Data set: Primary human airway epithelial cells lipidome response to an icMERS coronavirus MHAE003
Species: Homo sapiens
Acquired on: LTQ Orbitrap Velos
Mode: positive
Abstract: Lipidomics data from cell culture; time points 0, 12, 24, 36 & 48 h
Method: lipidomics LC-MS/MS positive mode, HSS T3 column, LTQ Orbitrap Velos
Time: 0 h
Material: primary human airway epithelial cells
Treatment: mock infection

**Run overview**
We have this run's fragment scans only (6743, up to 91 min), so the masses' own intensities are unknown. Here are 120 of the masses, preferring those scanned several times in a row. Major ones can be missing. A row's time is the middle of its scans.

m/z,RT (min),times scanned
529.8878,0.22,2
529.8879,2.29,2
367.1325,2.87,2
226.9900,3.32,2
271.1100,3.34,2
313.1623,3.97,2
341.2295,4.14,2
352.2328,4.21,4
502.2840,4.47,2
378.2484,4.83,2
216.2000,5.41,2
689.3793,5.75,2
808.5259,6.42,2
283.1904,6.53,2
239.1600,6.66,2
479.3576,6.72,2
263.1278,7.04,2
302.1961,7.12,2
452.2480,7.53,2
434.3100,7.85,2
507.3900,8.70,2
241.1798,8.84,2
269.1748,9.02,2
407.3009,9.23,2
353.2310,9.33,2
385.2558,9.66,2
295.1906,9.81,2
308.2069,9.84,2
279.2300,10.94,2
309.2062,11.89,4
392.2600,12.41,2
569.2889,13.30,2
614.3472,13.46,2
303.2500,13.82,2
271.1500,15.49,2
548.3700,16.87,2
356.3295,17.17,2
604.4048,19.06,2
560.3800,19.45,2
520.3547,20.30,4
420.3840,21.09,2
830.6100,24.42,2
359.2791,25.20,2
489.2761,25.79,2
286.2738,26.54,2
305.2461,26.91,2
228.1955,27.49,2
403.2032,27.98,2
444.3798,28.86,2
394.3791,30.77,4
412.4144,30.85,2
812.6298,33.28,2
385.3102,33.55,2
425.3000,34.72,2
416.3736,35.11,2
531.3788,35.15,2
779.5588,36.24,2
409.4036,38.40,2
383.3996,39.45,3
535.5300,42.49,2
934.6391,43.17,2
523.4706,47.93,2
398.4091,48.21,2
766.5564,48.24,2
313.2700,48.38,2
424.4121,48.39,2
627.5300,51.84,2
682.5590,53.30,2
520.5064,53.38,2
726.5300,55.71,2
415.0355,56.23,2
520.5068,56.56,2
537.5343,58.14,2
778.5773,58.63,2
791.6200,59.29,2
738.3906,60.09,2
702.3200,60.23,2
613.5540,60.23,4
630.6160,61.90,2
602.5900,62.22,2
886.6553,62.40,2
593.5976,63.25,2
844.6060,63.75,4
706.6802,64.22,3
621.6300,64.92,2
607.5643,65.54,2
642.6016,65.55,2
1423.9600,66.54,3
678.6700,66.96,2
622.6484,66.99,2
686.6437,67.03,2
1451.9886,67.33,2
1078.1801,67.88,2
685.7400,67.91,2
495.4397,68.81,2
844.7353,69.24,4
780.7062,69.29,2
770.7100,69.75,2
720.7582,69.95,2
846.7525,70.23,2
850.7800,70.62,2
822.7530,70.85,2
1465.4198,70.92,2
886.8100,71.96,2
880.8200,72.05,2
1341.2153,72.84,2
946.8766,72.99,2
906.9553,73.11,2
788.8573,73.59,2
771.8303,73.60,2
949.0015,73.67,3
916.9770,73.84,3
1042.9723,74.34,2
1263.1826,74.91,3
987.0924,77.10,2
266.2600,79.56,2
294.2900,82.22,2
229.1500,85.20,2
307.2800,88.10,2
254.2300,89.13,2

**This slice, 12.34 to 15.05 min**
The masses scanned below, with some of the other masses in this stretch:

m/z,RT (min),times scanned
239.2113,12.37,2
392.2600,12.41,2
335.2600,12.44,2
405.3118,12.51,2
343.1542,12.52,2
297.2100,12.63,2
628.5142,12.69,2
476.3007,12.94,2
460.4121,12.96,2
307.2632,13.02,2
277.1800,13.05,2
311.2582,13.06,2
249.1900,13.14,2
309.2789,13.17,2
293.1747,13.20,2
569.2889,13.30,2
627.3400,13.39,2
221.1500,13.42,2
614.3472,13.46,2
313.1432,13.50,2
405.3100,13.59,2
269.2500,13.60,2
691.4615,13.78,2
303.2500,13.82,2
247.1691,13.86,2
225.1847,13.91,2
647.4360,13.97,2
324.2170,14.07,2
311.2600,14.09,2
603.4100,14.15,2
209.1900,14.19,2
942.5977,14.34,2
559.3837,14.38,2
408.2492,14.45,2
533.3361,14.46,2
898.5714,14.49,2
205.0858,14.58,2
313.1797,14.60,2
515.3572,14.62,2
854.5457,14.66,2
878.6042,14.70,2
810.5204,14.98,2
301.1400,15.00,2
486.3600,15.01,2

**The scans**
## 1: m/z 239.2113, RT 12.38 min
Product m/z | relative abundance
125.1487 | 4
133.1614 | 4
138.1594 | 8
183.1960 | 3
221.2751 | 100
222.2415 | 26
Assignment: Composition C14H27N2O+; not identified further. This scan alone may not settle the call. Some main peaks are unassigned, so the spectrum may be mixed.

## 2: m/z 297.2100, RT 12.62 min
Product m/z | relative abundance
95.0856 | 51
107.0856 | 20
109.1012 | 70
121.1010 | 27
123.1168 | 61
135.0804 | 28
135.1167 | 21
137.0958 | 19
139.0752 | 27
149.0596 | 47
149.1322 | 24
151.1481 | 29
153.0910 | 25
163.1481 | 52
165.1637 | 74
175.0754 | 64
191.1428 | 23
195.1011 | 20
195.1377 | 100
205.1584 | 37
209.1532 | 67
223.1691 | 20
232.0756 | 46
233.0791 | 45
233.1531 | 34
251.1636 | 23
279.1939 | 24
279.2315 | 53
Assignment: Low-mass fragments fit 165.1637 C12H21+, 163.1481 C12H19+, 151.1481 C11H19+, 149.1322 C11H17+, 135.1167 C10H15+, 123.1168 C9H15+, 121.1010 C9H13+, 109.1012 C8H13+, 107.0856 C8H11+, 95.0856 C7H11+.

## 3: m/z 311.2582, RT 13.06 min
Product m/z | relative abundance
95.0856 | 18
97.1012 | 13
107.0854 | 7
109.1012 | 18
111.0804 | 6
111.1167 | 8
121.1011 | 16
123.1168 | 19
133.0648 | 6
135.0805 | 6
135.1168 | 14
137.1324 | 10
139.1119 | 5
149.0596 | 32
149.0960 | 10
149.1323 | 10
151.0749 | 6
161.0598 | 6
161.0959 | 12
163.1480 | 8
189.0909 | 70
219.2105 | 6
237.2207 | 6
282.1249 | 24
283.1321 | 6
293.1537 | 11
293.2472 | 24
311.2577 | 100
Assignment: Composition C19H35O3+; not identified further. Estimated probability 0.90.
Annotated peaks:
  m/z 95.0856 C7H11+
  m/z 97.1012 C7H13+
  m/z 107.0854 C8H11+
  m/z 109.1012 C8H13+
  m/z 111.0804 C7H11O+
  m/z 111.1167 C8H15+
  m/z 121.1011 C9H13+
  m/z 123.1168 C9H15+
  m/z 133.0648 C9H9O+
  m/z 135.0805 C9H11O+
  m/z 135.1168 C10H15+
  m/z 137.1324 C10H17+
  m/z 139.1119 C9H15O+
  m/z 149.0960 C10H13O+
  m/z 149.1323 C11H17+
  m/z 151.0749 C9H11O2+
  m/z 161.0959 C11H13O+
  m/z 163.1480 C12H19+
  m/z 219.2105 C16H27+
  m/z 237.2207 C16H29O+
  m/z 293.2472 C19H33O2+
  m/z 311.2577 precursor

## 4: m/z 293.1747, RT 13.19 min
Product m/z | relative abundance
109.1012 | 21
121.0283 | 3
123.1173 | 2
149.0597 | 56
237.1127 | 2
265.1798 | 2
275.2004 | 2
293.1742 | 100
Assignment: Composition C17H25O4+; not identified further. Estimated probability 1.00.
Annotated peaks:
  m/z 109.1012 C8H13+
  m/z 121.0283 C7H5O2+
  m/z 149.0597 C9H9O2+
  m/z 237.1127 C13H17O4+
  m/z 265.1798 C16H25O3+
  m/z 293.1742 precursor

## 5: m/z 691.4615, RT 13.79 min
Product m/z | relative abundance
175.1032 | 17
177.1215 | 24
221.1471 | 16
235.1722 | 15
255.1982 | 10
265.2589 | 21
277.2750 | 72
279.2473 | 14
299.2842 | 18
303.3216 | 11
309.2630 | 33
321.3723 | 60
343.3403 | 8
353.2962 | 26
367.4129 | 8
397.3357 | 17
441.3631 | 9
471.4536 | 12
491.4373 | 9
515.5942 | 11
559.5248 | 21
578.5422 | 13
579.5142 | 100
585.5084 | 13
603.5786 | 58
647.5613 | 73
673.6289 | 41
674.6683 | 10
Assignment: Composition C36H67O12+; not identified further. This scan alone may not settle the call. Some main peaks are unassigned, so the spectrum may be mixed.

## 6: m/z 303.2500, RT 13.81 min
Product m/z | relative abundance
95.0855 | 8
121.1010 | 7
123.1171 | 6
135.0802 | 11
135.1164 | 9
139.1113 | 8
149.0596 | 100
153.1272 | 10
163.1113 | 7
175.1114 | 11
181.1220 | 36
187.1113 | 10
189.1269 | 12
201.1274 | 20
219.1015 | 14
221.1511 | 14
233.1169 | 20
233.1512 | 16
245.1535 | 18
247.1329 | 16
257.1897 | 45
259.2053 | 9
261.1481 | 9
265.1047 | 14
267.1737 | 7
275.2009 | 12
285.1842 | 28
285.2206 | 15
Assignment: Low-mass fragments fit 95.0855 C7H11+.

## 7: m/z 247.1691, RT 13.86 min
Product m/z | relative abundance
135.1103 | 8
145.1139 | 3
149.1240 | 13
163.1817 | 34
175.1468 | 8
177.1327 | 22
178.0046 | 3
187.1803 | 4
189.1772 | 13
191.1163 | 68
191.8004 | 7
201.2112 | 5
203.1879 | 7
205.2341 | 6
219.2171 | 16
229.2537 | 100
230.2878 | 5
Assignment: Composition C16H23O2+; not identified further. This scan alone may not settle the call. Some main peaks are unassigned, so the spectrum may be mixed.

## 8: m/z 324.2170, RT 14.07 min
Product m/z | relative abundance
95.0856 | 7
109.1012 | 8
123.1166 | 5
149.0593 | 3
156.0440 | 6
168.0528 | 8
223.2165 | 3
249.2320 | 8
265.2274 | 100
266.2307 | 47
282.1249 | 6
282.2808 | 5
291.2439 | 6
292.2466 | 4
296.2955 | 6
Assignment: Best ion formula, uncertain: C18H30NO4+. This scan alone may not settle the call. Some main peaks are unassigned, so the spectrum may be mixed.

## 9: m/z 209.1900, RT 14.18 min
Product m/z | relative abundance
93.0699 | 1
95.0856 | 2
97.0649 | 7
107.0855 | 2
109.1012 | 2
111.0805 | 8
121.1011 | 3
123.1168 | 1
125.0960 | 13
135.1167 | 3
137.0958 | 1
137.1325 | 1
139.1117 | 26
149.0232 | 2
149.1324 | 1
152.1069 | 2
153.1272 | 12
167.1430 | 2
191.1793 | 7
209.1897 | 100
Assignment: Composition C14H25O+; not identified further. Estimated probability 1.00.
Annotated peaks:
  m/z 93.0699 C7H9+
  m/z 95.0856 C7H11+
  m/z 97.0649 C6H9O+
  m/z 107.0855 C8H11+
  m/z 109.1012 C8H13+
  m/z 111.0805 C7H11O+
  m/z 121.1011 C9H13+
  m/z 123.1168 C9H15+
  m/z 125.0960 C8H13O+
  m/z 135.1167 C10H15+
  m/z 137.1325 C10H17+
  m/z 139.1117 C9H15O+
  m/z 149.1324 C11H17+
  m/z 153.1272 C10H17O+
  m/z 167.1430 C11H19O+
  m/z 191.1793 C14H23+
  m/z 209.1897 precursor

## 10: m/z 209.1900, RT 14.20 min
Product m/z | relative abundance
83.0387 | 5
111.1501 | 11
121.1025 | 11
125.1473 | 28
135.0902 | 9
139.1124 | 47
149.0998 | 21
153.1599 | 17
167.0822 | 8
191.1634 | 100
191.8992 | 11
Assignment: Composition C14H25O+; not identified further. This scan alone may not settle the call. Some main peaks are unassigned, so the spectrum may be mixed.

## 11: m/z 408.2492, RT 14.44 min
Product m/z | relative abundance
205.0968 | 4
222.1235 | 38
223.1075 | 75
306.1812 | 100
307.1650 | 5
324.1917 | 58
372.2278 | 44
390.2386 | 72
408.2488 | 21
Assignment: Best ion formula, uncertain: C21H34N3O5+. Estimated probability 0.83.
Annotated peaks:
  m/z 205.0968 C11H13N2O2+
  m/z 222.1235 C11H16N3O2+
  m/z 223.1075 C11H15N2O3+
  m/z 306.1812 C16H24N3O3+
  m/z 307.1650 C16H23N2O4+
  m/z 324.1917 C16H26N3O4+
  m/z 372.2278 C21H30N3O3+
  m/z 390.2386 C21H32N3O4+
  m/z 408.2488 precursor

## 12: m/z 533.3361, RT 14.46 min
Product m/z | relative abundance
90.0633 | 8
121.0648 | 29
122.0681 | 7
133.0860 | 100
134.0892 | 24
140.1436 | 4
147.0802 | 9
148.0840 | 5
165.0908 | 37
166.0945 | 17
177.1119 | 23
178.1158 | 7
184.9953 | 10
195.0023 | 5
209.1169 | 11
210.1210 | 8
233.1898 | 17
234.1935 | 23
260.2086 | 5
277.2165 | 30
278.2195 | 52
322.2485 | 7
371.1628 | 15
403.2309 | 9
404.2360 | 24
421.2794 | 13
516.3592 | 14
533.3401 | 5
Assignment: Composition C24H55O8P2+; not identified further. This scan alone may not settle the call. Estimated probability 0.91.
Annotated peaks:
  m/z 121.0648 C8H9O+
  m/z 133.0860 C6H13O3+
  m/z 147.0802 C10H11O+
  m/z 165.0908 C10H13O2+
  m/z 177.1119 C8H17O4+
  m/z 209.1169 C12H17O3+
  m/z 233.1898 C16H25O+
  m/z 277.2165 C18H29O2+
  m/z 533.3401 precursor

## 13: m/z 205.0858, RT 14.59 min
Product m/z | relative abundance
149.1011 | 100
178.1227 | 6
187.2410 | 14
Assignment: Best ion formula, uncertain: C12H13O3+. This scan alone may not settle the call. Some main peaks are unassigned, so the spectrum may be mixed.

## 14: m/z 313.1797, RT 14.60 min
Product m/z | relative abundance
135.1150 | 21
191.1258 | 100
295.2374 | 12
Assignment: Composition C20H25O3+; not identified further. This scan alone may not settle the call. Some main peaks are unassigned, so the spectrum may be mixed.

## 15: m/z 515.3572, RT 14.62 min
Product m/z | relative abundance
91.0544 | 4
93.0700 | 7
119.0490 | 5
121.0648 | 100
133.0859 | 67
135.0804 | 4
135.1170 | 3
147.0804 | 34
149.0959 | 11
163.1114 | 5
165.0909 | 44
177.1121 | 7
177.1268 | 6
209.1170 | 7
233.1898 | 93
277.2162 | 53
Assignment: Tentatively CC(C)(C)CC(C)(C)c1ccc(OCCOCCOCCOCCOCCOCCOCCO)cc1 (C28H50O8, [M+H]+). Estimated probability 0.67.
Chance of each structure for C28H50O8 [M+H]+:
  CC(C)(C)CC(C)(C)c1ccc(OCCOCCOCCOCCOCCOCCOCCO)cc1, p=67%
  CCCCCCCCc1ccc(OCCOCCOCCOCCOCCOCCOCCO)cc1, p=3%
  none of these, p=30%
Annotated peaks:
  m/z 93.0700 C7H9+
  m/z 119.0490 C8H7O+
  m/z 121.0648 C8H9O+
  m/z 135.0804 C9H11O+
  m/z 147.0804 C10H11O+
  m/z 149.0959 C10H13O+
  m/z 163.1114 C11H15O+
  m/z 165.0909 C10H13O2+
  m/z 177.1268 C12H17O+
  m/z 209.1170 C12H17O3+
  m/z 233.1898 C16H25O+
  m/z 277.2162 C18H29O2+

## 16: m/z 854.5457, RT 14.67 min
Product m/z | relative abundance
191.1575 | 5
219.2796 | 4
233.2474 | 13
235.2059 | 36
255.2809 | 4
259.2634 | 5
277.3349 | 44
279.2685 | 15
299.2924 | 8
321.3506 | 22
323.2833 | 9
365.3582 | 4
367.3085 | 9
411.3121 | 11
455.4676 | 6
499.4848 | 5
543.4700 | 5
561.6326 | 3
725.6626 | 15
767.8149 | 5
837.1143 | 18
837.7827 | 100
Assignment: Composition C42H80NO16+; not identified further. This scan alone may not settle the call. Some main peaks are unassigned, so the spectrum may be mixed.

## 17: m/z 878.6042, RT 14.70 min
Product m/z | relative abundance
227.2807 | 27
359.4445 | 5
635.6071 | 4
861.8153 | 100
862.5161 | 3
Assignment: Composition C42H88NO17+; not identified further. This scan alone may not settle the call. Some main peaks are unassigned, so the spectrum may be mixed.

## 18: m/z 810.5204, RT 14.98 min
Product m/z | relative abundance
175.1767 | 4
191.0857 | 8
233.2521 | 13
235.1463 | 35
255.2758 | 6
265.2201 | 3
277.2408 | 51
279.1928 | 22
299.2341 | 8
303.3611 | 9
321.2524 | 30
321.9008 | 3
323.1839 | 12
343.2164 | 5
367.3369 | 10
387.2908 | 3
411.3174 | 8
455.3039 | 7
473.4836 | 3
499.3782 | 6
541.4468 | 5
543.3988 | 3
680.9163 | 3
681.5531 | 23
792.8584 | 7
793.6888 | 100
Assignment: Composition C40H76NO15+; not identified further. This scan alone may not settle the call.

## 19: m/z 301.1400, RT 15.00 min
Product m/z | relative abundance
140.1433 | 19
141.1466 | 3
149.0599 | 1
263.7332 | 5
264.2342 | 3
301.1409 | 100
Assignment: Best ion formula, uncertain: C16H22NaO4+. Another ion of the same compound would help confirm this.

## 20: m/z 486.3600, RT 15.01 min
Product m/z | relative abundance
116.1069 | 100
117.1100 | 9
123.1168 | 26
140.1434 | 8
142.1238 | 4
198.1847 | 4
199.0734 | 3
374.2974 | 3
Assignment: Low-mass fragments fit 140.1434 C9H18N+, 123.1168 C9H15+. Candidate ion formulas, none certain: C27H52NO4S+, score 0.35.

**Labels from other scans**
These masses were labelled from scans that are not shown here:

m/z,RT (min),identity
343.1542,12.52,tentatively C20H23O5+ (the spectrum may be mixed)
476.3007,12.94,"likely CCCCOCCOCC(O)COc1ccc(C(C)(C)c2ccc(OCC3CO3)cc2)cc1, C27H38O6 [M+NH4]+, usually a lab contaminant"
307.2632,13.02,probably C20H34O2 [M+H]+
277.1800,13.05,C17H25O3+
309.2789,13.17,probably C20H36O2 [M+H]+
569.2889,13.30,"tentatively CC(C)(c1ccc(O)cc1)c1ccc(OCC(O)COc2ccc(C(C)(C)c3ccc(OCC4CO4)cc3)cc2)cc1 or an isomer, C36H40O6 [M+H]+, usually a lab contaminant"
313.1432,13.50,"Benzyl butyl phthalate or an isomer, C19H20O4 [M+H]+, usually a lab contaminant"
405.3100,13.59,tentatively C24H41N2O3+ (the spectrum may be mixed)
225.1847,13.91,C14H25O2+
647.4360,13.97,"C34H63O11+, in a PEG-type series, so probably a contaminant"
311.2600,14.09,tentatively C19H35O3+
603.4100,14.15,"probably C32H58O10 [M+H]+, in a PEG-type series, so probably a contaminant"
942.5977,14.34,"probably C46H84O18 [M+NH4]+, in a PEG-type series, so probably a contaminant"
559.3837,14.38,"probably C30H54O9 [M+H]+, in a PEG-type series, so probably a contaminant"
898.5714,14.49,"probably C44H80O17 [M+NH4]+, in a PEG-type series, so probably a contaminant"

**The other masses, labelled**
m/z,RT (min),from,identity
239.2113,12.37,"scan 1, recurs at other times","probably C14H27N2O+ (the spectrum may be mixed) (perhaps background, or a peak's tail)"
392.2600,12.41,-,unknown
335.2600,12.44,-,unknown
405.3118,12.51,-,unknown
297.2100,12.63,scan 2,unknown
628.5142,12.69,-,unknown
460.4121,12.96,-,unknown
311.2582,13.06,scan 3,C19H35O3+
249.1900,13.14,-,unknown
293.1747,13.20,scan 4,C17H25O4+
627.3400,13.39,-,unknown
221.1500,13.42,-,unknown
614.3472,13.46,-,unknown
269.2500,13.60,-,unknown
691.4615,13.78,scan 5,"probably C36H67O12+ (the spectrum may be mixed), in a PEG-type series, so probably a contaminant"
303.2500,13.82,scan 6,unknown
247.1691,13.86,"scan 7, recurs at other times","probably C16H23O2+ (the spectrum may be mixed) (perhaps background, or a peak's tail)"
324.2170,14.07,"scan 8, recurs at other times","tentatively C18H30NO4+ (the spectrum may be mixed) (perhaps background, or a peak's tail)"
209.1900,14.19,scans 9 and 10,C14H25O+
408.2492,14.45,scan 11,tentatively C21H34N3O5+
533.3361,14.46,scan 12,probably C24H55O8P2+
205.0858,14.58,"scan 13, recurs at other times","tentatively C12H13O3+ (the spectrum may be mixed) (perhaps background, or a peak's tail)"
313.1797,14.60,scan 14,probably C20H25O3+ (the spectrum may be mixed)
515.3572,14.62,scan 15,"tentatively CC(C)(C)CC(C)(C)c1ccc(OCCOCCOCCOCCOCCOCCOCCO)cc1, C28H50O8 [M+H]+, usually a lab contaminant"
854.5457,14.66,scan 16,"probably C42H80NO16+ (the spectrum may be mixed), in a PEG-type series, so probably a contaminant"
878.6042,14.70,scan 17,probably C42H88NO17+ (the spectrum may be mixed)
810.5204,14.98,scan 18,"probably C40H76NO15+, in a PEG-type series, so probably a contaminant"
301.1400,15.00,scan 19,tentatively C16H22NaO4+
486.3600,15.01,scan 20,unknown